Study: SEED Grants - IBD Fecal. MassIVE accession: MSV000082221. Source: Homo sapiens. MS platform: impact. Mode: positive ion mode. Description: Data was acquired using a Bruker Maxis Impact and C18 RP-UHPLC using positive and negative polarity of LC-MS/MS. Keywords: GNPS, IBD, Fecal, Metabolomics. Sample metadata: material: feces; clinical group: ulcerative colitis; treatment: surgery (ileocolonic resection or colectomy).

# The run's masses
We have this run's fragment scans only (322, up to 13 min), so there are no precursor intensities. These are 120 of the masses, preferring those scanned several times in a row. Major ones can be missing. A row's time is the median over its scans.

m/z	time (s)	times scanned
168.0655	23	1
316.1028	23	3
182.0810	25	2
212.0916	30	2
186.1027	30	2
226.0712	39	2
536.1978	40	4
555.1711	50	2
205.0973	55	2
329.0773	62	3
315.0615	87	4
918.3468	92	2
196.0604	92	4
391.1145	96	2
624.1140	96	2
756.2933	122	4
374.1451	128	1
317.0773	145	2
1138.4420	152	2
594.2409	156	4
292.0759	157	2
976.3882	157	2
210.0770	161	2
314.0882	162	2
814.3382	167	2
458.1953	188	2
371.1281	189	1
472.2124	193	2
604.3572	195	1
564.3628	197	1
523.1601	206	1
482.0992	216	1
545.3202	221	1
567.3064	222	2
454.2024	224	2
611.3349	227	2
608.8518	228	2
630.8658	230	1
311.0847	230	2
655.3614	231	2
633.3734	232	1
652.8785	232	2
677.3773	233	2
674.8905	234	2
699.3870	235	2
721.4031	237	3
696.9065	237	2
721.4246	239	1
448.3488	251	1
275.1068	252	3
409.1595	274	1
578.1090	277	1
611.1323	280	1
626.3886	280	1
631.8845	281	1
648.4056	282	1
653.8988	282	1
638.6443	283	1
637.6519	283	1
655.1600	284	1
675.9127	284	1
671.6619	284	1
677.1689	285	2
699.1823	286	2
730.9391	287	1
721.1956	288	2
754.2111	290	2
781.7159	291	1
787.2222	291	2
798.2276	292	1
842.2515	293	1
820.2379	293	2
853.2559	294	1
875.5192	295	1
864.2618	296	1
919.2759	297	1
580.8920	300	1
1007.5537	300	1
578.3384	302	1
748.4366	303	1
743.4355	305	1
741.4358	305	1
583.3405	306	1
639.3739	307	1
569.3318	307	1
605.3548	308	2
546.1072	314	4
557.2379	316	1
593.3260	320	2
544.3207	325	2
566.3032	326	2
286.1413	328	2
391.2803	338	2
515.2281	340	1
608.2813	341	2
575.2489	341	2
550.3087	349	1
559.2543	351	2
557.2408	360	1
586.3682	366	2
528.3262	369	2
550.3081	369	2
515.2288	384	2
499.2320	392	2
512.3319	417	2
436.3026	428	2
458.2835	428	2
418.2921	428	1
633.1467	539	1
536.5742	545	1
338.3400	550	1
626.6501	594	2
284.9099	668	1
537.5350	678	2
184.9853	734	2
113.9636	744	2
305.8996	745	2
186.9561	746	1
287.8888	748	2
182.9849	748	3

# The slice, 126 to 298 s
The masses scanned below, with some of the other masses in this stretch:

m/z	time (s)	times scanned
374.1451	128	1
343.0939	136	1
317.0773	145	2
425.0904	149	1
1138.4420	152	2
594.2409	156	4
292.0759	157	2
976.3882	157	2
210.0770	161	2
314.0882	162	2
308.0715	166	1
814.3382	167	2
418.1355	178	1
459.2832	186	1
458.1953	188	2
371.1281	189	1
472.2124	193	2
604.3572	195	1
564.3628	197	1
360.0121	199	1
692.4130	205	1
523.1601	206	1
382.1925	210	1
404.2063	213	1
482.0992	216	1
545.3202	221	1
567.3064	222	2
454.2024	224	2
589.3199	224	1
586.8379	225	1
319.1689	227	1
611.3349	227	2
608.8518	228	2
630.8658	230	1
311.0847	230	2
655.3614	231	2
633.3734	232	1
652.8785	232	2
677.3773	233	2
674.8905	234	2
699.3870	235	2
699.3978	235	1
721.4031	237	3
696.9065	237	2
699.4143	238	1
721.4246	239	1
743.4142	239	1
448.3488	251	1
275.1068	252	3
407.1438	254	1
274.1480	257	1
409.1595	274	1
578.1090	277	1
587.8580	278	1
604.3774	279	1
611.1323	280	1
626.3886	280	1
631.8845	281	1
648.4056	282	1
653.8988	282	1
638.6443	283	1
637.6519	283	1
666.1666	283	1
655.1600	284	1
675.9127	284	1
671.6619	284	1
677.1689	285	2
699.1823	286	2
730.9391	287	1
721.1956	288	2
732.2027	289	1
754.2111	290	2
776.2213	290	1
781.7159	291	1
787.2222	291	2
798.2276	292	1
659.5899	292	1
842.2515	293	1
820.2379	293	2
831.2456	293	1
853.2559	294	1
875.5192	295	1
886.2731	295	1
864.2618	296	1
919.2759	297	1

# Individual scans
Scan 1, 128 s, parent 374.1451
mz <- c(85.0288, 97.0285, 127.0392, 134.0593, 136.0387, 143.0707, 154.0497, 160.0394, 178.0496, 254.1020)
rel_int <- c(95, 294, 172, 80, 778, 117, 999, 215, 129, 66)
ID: Low-mass fragments fit 85.0288 C4H5O2+. Formula: undetermined. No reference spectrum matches.

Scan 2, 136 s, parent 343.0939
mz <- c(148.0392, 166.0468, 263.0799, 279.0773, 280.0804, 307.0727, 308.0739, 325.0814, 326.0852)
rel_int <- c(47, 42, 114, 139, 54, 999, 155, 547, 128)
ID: Likely formula C17H14N2O6 ([M+H]+, ion C17H15N2O6+).
Peaks: m/z 148.0392 C8H6NO2+ (C9H9NO4 lost); m/z 263.0799 C16H11N2O2+ (CH4O4 lost); m/z 279.0773 C16H11N2O3+ (CH2O2 + H2O lost); m/z 307.0727 C17H11N2O4+ (2 H2O lost); m/z 325.0814 C17H13N2O5+ (H2O lost)

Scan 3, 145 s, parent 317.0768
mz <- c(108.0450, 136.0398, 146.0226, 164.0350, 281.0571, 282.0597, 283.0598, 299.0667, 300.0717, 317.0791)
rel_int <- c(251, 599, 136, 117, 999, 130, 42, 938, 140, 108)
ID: Likely formula C15H12N2O6 ([M+H]+, ion C15H13N2O6+).
Peaks: m/z 108.0450 C6H6NO+; m/z 136.0398 C7H6NO2+ (C8H7NO4 lost); m/z 164.0350 C8H6NO3+ (C7H7NO3 lost); m/z 281.0571 C15H9N2O4+ (2 H2O lost); m/z 299.0667 C15H11N2O5+ (H2O lost); m/z 317.0791 precursor

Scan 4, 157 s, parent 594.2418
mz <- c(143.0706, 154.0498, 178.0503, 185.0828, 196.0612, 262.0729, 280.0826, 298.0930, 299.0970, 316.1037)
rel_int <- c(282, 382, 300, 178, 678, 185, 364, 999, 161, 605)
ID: Ion formula C25H40NO15+; adduct and structure open. Class: Benzene and substituted derivatives.
Peaks: m/z 143.0706 C7H11O3+; m/z 154.0498 C7H8NO3+; m/z 178.0503 C9H8NO3+; m/z 196.0612 C9H10NO4+; m/z 280.0826 C13H14NO6+; m/z 298.0930 C13H16NO7+; m/z 316.1037 C13H18NO8+

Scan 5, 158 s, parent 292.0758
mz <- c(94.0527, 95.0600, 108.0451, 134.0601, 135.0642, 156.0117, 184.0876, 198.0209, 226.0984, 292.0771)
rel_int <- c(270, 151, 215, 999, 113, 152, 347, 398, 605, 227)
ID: [M+H]+ of C13H13N3O3S, probably CC(=O)Nc1ccc(S(=O)(=O)Nc2ccccn2)cc1. Class: Benzene and substituted derivatives.
Peaks: m/z 95.0600 C5H7N2+ (*Nc1ccccn1); m/z 108.0451 C6H6NO+ (C7H8N2O2S lost); m/z 134.0601 C8H8NO+ (*c1ccc(NC(C)=O)cc1); m/z 156.0117 C6H6NO2S+ (C7H8N2O lost); m/z 184.0876 C11H10N3+ (C2H4O3S lost); m/z 198.0209 C8H8NO3S+ (*S(=O)(=O)c1ccc(NC(C)=O)cc1); m/z 226.0984 C13H12N3O+ (H2O2S lost); m/z 292.0771 precursor
Candidates for C13H13N3O3S [M+H]+, with the chance of each: 0.81 CC(=O)Nc1ccc(S(=O)(=O)Nc2ccccn2)cc1; 0.19 something else

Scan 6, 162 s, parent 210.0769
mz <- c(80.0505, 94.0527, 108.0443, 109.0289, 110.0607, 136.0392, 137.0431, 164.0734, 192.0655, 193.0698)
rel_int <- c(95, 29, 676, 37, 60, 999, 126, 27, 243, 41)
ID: [M+H]+ of C10H11NO4, probably 2-hydroxy-5-(propanoylamino)benzoic acid, CCC(=O)Nc1ccc(O)c(C(=O)O)c1. Class: Benzene and substituted derivatives.
Peaks: m/z 80.0505 C5H6N+ (C5H6O4 lost); m/z 108.0443 C6H6NO+ (C4H6O3 lost); m/z 110.0607 C6H8NO+ (C4H4O3 lost); m/z 136.0392 C7H6NO2+ (C3H6O2 lost); m/z 192.0655 C10H10NO3+ (H2O lost)
Candidates for C10H11NO4 [M+H]+, with the chance of each: 0.79 2-hydroxy-5-(propanoylamino)benzoic acid, CCC(=O)Nc1ccc(O)c(C(=O)O)c1; 0.21 something else

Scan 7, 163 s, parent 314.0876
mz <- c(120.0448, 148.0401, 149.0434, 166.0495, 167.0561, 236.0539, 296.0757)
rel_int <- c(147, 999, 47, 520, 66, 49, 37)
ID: Likely formula C13H15NO8 ([M+H]+, ion C13H16NO8+).
Peaks: m/z 120.0448 C7H6NO+ (C6H10O7 lost); m/z 148.0401 C8H6NO2+ (C5H10O6 lost); m/z 166.0495 C8H8NO3+ (C5H8O5 lost); m/z 167.0561 C5H11O6+ (C8H5NO2 lost); m/z 236.0539 C11H10NO5+ (C2H6O3 lost)

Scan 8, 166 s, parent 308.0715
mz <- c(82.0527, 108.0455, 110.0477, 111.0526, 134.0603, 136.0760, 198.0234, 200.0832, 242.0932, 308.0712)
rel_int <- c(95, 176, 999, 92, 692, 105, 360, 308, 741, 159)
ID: Tentatively N-[4-[(3-hydroxy-2-pyridinyl)sulfamoyl]phenyl]acetamide, CC(=O)Nc1ccc(S(=O)(=O)Nc2ncccc2O)cc1 (C13H13N3O4S, [M+H]+).
Peaks: m/z 108.0455 C6H6NO+; m/z 134.0603 C8H8NO+ (C5H6N2O3S lost); m/z 136.0760 C8H10NO+ (C5H4N2O3S lost); m/z 242.0932 C13H12N3O2+ (H2O2S lost); m/z 308.0712 precursor
Candidates for C13H13N3O4S [M+H]+, with the chance of each: 0.64 N-[4-[(3-hydroxy-2-pyridinyl)sulfamoyl]phenyl]acetamide, CC(=O)Nc1ccc(S(=O)(=O)Nc2ncccc2O)cc1; 0.08 N-[4-[(5-hydroxy-2-pyridinyl)sulfamoyl]phenyl]acetamide, CC(=O)Nc1ccc(S(=O)(=O)Nc2ccc(O)cn2)cc1; 0.28 something else

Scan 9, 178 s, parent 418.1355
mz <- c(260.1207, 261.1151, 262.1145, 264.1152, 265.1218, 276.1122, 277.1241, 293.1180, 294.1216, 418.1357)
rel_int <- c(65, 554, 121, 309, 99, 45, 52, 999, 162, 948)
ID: Tentative formulas, best first: C21H25ClN3O2S+ 0.44. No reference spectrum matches.

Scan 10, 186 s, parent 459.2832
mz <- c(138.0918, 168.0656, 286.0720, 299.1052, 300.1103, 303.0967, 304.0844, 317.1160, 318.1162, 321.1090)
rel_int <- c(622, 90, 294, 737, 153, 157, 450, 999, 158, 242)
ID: Ion formula C20H43O11+; adduct and structure open. This scan alone may not settle the call. Some main peaks are unassigned, so the spectrum may be mixed.

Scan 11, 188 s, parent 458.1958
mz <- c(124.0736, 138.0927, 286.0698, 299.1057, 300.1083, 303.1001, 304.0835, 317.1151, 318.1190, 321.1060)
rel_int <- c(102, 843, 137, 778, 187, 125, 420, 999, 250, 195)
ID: Tentative composition C23H28N3O7+.
Peaks: m/z 286.0698 C15H12NO5+ (C8H16N2O2 lost); m/z 299.1057 C21H15O2+; m/z 303.1001 C20H15O3+; m/z 304.0835 C15H14NO6+ (C8H14N2O lost); m/z 321.1060 C15H17N2O6+ (C8H11NO lost)

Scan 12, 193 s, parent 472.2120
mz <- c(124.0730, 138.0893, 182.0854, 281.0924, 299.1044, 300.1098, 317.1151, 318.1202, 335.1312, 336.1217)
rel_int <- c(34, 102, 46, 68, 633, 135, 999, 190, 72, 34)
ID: Tentative composition C24H30N3O7+.
Peaks: m/z 281.0924 C16H13N2O3+ (C8H17NO4 lost)

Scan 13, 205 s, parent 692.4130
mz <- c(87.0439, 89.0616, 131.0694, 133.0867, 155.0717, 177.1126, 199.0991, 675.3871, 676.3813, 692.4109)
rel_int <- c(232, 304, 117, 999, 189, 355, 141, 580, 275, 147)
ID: Likely formula C30H58O16 ([M+NH4]+, ion C30H62NO16+).
Peaks: m/z 87.0439 C4H7O2+; m/z 131.0694 C6H11O3+; m/z 133.0867 C6H13O3+; m/z 177.1126 C8H17O4+; m/z 692.4109 precursor
Candidates for C30H58O16 [M+NH4]+, with the chance of each: 0.08 OCCOCCOCCOCCOCCOCCOC1COC2C(OCCOCCOCCOCCOCCOCCO)COC12 (in silico); 0.04 O=C(O)CCCCC(=O)OCCOCCOCCOCCOCCOCCOCCOCCOCCOCCOCCOCCO; 0.03 O=C(CCCCC(=O)OCCOCCOCCOCCOCCOCCO)OCCOCCOCCOCCOCCOCCO (in silico); 0.85 something else

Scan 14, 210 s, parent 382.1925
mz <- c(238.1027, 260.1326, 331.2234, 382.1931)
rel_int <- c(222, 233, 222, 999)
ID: Tentative composition C22H25FN3O2+.
Peaks: m/z 238.1027 C16H13FN+ (C6H12N2O2 lost); m/z 382.1931 precursor

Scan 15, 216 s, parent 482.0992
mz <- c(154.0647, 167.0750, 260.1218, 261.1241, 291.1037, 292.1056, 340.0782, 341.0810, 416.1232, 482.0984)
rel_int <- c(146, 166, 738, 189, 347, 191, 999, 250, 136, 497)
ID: Ion formula C22H20N5O4S2+; adduct and structure open.

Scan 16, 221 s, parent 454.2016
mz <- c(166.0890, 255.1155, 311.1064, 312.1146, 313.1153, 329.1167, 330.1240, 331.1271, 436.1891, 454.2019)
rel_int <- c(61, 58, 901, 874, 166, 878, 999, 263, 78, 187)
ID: Ion C22H25FN7O3+; neutral C22H24FN7O3, RDBE 14; structure open.
Peaks: m/z 436.1891 C22H23FN7O2+ (H2O lost); m/z 454.2019 precursor

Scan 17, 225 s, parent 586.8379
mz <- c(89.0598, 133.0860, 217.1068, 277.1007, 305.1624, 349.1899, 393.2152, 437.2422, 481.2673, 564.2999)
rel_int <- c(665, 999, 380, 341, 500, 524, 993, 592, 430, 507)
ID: Low-mass fragments fit 89.0598 C4H9O2+. Often a marker: 89.0598 (polyethylene glycol unit); isomers are possible. Formula: undetermined. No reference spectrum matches.

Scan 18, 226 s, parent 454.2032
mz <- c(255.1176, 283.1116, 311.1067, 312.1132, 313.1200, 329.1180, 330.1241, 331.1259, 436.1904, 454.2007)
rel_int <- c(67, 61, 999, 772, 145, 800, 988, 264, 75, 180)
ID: Formula: undetermined. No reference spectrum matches.

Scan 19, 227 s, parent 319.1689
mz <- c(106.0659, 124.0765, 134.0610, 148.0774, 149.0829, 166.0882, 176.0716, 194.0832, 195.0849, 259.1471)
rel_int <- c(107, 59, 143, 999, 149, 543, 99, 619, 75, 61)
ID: Tentative formulas, best first: C14H27N2O4S+ 0.56. If right, neutral C14H26N2O4S, [M+H]+. If C14H27N2O4S+: assigned product ions: 259.1471 C12H23N2O2S+, 194.0832 C7H16NO3S+, 166.0882 C6H16NO2S+, 148.0774 C6H14NOS+, 134.0610 C8H8NO+, 124.0765 C7H10NO+, 106.0659 C7H8N+. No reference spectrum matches.

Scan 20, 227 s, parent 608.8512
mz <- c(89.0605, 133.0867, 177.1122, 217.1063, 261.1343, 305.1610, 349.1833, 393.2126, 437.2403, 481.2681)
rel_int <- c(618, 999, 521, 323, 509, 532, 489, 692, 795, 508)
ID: Low-mass fragments fit 89.0605 C4H9O2+. Often a marker: 89.0605 (polyethylene glycol unit); isomers are possible. Formula: undetermined. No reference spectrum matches.

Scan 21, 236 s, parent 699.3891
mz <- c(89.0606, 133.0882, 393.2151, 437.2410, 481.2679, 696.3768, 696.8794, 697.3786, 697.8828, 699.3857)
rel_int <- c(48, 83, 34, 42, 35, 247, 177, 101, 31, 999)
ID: Low-mass fragments fit 89.0606 C4H9O2+. Often a marker: 89.0606 (polyethylene glycol unit); isomers are possible. Formula: undetermined. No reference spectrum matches.

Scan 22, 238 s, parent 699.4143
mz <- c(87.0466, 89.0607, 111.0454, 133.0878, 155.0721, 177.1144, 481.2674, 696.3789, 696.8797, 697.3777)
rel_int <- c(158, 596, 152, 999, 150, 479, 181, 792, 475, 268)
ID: Tentative composition C40H59O10+. This spectrum alone may not be enough to confirm it.

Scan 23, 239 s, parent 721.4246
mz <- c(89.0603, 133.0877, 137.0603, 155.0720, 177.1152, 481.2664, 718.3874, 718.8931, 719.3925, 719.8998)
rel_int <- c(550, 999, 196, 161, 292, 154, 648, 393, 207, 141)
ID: Low-mass fragments fit 89.0603 C4H9O2+. Often a marker: 89.0603 (polyethylene glycol unit); isomers are possible. Formula: undetermined. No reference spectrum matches.

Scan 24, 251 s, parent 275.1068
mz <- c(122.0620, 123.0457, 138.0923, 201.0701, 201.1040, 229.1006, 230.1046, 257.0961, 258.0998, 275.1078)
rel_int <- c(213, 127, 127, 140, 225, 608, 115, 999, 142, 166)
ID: Neutral losses: H2O to 257.0961, CH2O2 to 229.1006. Low-mass fragments fit 138.0923 C8H12NO+. Tentative formulas, best first: C11H19N2O4S+ 0.41. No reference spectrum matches.

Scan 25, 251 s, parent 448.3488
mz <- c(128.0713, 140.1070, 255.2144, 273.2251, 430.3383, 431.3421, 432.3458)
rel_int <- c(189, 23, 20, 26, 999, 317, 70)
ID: Neutral losses: H2O to 430.3383. Low-mass fragments fit 128.0713 C6H10NO2+. Formula: undetermined. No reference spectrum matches.

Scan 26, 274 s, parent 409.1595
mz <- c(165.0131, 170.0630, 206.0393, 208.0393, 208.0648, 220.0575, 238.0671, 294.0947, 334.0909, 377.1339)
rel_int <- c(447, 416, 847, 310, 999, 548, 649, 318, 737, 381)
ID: Neutral losses: CH4O to 377.1339. Formula: undetermined. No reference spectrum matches.

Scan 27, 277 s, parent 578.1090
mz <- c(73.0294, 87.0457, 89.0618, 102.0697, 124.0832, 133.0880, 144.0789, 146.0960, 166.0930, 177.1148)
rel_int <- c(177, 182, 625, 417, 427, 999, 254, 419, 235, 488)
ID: Low-mass fragments fit 146.0960 C10H12N+, 73.0294 C3H5O2+. Formula: undetermined. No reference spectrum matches.

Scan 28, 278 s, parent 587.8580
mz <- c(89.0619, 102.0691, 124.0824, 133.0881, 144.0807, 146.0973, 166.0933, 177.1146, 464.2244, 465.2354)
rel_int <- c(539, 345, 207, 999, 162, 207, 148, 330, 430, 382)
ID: Low-mass fragments fit 146.0973 C10H12N+, 144.0807 C10H10N+. Formula: undetermined. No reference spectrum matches.

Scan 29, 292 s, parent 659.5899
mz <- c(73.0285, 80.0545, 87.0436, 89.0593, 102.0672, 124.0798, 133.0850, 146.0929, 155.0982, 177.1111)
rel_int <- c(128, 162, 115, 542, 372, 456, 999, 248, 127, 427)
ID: Low-mass fragments fit 89.0593 C4H9O2+, 87.0436 C4H7O2+, 73.0285 C3H5O2+. Often a marker: 89.0593 (polyethylene glycol unit); isomers are possible. Formula: undetermined. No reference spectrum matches.

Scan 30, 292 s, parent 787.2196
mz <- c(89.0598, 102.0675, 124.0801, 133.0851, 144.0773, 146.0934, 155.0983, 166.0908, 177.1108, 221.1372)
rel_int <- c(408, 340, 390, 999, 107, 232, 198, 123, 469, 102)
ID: Low-mass fragments fit 89.0598 C4H9O2+. Often a marker: 89.0598 (polyethylene glycol unit); isomers are possible. Formula: undetermined. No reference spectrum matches.

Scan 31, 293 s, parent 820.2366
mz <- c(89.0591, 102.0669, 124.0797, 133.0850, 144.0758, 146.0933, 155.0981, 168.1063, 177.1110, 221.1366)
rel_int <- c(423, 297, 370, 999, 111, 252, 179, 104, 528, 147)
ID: Low-mass fragments fit 89.0591 C4H9O2+. Often a marker: 89.0591 (polyethylene glycol unit); isomers are possible. Formula: undetermined. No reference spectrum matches.

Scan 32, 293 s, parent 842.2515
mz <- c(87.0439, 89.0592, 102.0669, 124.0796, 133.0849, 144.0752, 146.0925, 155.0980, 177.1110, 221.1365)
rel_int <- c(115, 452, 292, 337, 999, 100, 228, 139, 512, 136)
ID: Low-mass fragments fit 144.0752 C5H10N3O2+, 89.0592 C4H9O2+, 87.0439 C4H7O2+. Often a marker: 89.0592 (polyethylene glycol unit); isomers are possible. Formula: undetermined. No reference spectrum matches.

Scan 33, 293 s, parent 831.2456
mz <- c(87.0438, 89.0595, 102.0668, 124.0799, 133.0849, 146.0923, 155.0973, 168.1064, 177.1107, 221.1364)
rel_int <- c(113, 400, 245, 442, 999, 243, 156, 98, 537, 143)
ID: Low-mass fragments fit 89.0595 C4H9O2+, 87.0438 C4H7O2+. Often a marker: 89.0595 (polyethylene glycol unit); isomers are possible. Formula: undetermined. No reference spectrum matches.

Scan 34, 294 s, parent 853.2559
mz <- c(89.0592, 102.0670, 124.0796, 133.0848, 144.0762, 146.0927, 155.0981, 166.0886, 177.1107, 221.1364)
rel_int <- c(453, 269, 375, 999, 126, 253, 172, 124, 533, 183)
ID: Low-mass fragments fit 89.0592 C4H9O2+. Often a marker: 89.0592 (polyethylene glycol unit); isomers are possible. Formula: undetermined. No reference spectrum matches.

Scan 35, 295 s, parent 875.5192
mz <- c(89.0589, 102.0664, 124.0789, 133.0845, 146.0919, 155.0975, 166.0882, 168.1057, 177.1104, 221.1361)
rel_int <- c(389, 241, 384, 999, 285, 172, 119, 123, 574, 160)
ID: Low-mass fragments fit 89.0589 C4H9O2+. Often a marker: 89.0589 (polyethylene glycol unit); isomers are possible. Formula: undetermined. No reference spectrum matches.

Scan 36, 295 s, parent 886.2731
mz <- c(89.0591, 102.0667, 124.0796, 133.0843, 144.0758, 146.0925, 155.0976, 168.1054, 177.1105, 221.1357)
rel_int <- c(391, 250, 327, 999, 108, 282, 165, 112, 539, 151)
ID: Low-mass fragments fit 89.0591 C4H9O2+. Often a marker: 89.0591 (polyethylene glycol unit); isomers are possible. Formula: undetermined. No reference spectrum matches.

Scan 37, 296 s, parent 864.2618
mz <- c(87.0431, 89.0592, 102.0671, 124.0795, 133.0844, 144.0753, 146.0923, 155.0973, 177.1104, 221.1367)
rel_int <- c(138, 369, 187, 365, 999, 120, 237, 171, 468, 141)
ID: Low-mass fragments fit 144.0753 C5H10N3O2+, 89.0592 C4H9O2+, 87.0431 C4H7O2+. Often a marker: 89.0592 (polyethylene glycol unit); isomers are possible. Formula: undetermined. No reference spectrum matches.

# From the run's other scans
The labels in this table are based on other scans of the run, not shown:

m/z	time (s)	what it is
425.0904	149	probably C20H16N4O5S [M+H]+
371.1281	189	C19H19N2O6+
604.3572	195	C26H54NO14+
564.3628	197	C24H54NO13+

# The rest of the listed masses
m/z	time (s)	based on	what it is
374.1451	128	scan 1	not assigned
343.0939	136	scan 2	probably C17H14N2O6 [M+H]+
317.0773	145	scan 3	probably C15H12N2O6 [M+H]+
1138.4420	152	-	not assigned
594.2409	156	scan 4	C25H40NO15+
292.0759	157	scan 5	likely CC(=O)Nc1ccc(S(=O)(=O)Nc2ccccn2)cc1, C13H13N3O3S [M+H]+
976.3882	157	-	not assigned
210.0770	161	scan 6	likely 2-hydroxy-5-(propanoylamino)benzoic acid, C10H11NO4 [M+H]+
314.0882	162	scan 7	probably C13H15NO8 [M+H]+
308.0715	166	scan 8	tentatively N-[4-[(3-hydroxy-2-pyridinyl)sulfamoyl]phenyl]acetamide, C13H13N3O4S [M+H]+
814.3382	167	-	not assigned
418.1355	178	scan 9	not assigned
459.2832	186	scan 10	probably C20H43O11+ (the spectrum may be mixed)
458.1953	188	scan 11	tentatively C23H28N3O7+
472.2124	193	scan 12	tentatively C24H30N3O7+
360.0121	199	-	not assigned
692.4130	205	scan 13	probably C30H58O16 [M+NH4]+
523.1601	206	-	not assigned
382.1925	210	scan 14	tentatively C22H25FN3O2+
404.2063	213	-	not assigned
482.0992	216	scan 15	probably C22H20N5O4S2+
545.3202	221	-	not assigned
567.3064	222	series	likely a PEG-type polymer or detergent, one of a series 44.026 Da apart in neutral mass
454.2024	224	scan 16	C22H25FN7O3+
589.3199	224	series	likely a PEG-type polymer or detergent, one of a series 44.026 Da apart in neutral mass
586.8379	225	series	likely a PEG-type polymer or detergent, one of a series 44.026 Da apart in neutral mass
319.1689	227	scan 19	not assigned
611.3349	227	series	likely a PEG-type polymer or detergent, one of a series 44.026 Da apart in neutral mass
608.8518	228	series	likely a PEG-type polymer or detergent, one of a series 44.026 Da apart in neutral mass
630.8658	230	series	likely a PEG-type polymer or detergent, one of a series 44.026 Da apart in neutral mass
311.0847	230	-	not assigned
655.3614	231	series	likely a PEG-type polymer or detergent, one of a series 44.026 Da apart in neutral mass
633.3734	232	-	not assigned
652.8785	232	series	likely a PEG-type polymer or detergent, one of a series 44.026 Da apart in neutral mass
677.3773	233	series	likely a PEG-type polymer or detergent, one of a series 44.026 Da apart in neutral mass
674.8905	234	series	likely a PEG-type polymer or detergent, one of a series 44.026 Da apart in neutral mass
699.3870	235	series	likely a PEG-type polymer or detergent, one of a series 44.026 Da apart in neutral mass
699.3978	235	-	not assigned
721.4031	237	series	likely a PEG-type polymer or detergent, one of a series 44.026 Da apart in neutral mass
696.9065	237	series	likely a PEG-type polymer or detergent, one of a series 44.026 Da apart in neutral mass
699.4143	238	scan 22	tentatively C40H59O10+
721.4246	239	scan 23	not assigned
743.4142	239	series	likely a PEG-type polymer or detergent, one of a series 44.026 Da apart in neutral mass
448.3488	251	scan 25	not assigned
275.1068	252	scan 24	not assigned
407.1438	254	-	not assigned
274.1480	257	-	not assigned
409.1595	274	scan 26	not assigned
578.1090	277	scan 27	not assigned
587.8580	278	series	likely a PEG-type polymer or detergent, one of a series 44.026 Da apart in neutral mass
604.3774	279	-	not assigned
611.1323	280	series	likely a PEG-type polymer or detergent, one of a series 44.026 Da apart in neutral mass
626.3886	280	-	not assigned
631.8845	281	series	likely a PEG-type polymer or detergent, one of a series 44.026 Da apart in neutral mass
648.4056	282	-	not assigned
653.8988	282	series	likely a PEG-type polymer or detergent, one of a series 44.026 Da apart in neutral mass
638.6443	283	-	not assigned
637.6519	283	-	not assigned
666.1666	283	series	likely a PEG-type polymer or detergent, one of a series 44.026 Da apart in neutral mass
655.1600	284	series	likely a PEG-type polymer or detergent, one of a series 44.026 Da apart in neutral mass
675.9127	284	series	likely a PEG-type polymer or detergent, one of a series 44.026 Da apart in neutral mass
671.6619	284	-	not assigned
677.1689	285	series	likely a PEG-type polymer or detergent, one of a series 44.026 Da apart in neutral mass
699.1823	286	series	likely a PEG-type polymer or detergent, one of a series 44.026 Da apart in neutral mass
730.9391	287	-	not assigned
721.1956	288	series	likely a PEG-type polymer or detergent, one of a series 44.026 Da apart in neutral mass
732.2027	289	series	likely a PEG-type polymer or detergent, one of a series 44.026 Da apart in neutral mass
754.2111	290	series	likely a PEG-type polymer or detergent, one of a series 44.026 Da apart in neutral mass
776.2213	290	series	likely a PEG-type polymer or detergent, one of a series 44.026 Da apart in neutral mass
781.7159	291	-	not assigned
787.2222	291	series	likely a PEG-type polymer or detergent, one of a series 44.026 Da apart in neutral mass
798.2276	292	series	likely a PEG-type polymer or detergent, one of a series 44.026 Da apart in neutral mass
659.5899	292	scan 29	not assigned
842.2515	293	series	likely a PEG-type polymer or detergent, one of a series 44.026 Da apart in neutral mass
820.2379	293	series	likely a PEG-type polymer or detergent, one of a series 44.026 Da apart in neutral mass
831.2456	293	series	likely a PEG-type polymer or detergent, one of a series 44.026 Da apart in neutral mass
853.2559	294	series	likely a PEG-type polymer or detergent, one of a series 44.026 Da apart in neutral mass
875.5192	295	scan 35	not assigned
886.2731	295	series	likely a PEG-type polymer or detergent, one of a series 44.026 Da apart in neutral mass
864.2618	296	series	likely a PEG-type polymer or detergent, one of a series 44.026 Da apart in neutral mass
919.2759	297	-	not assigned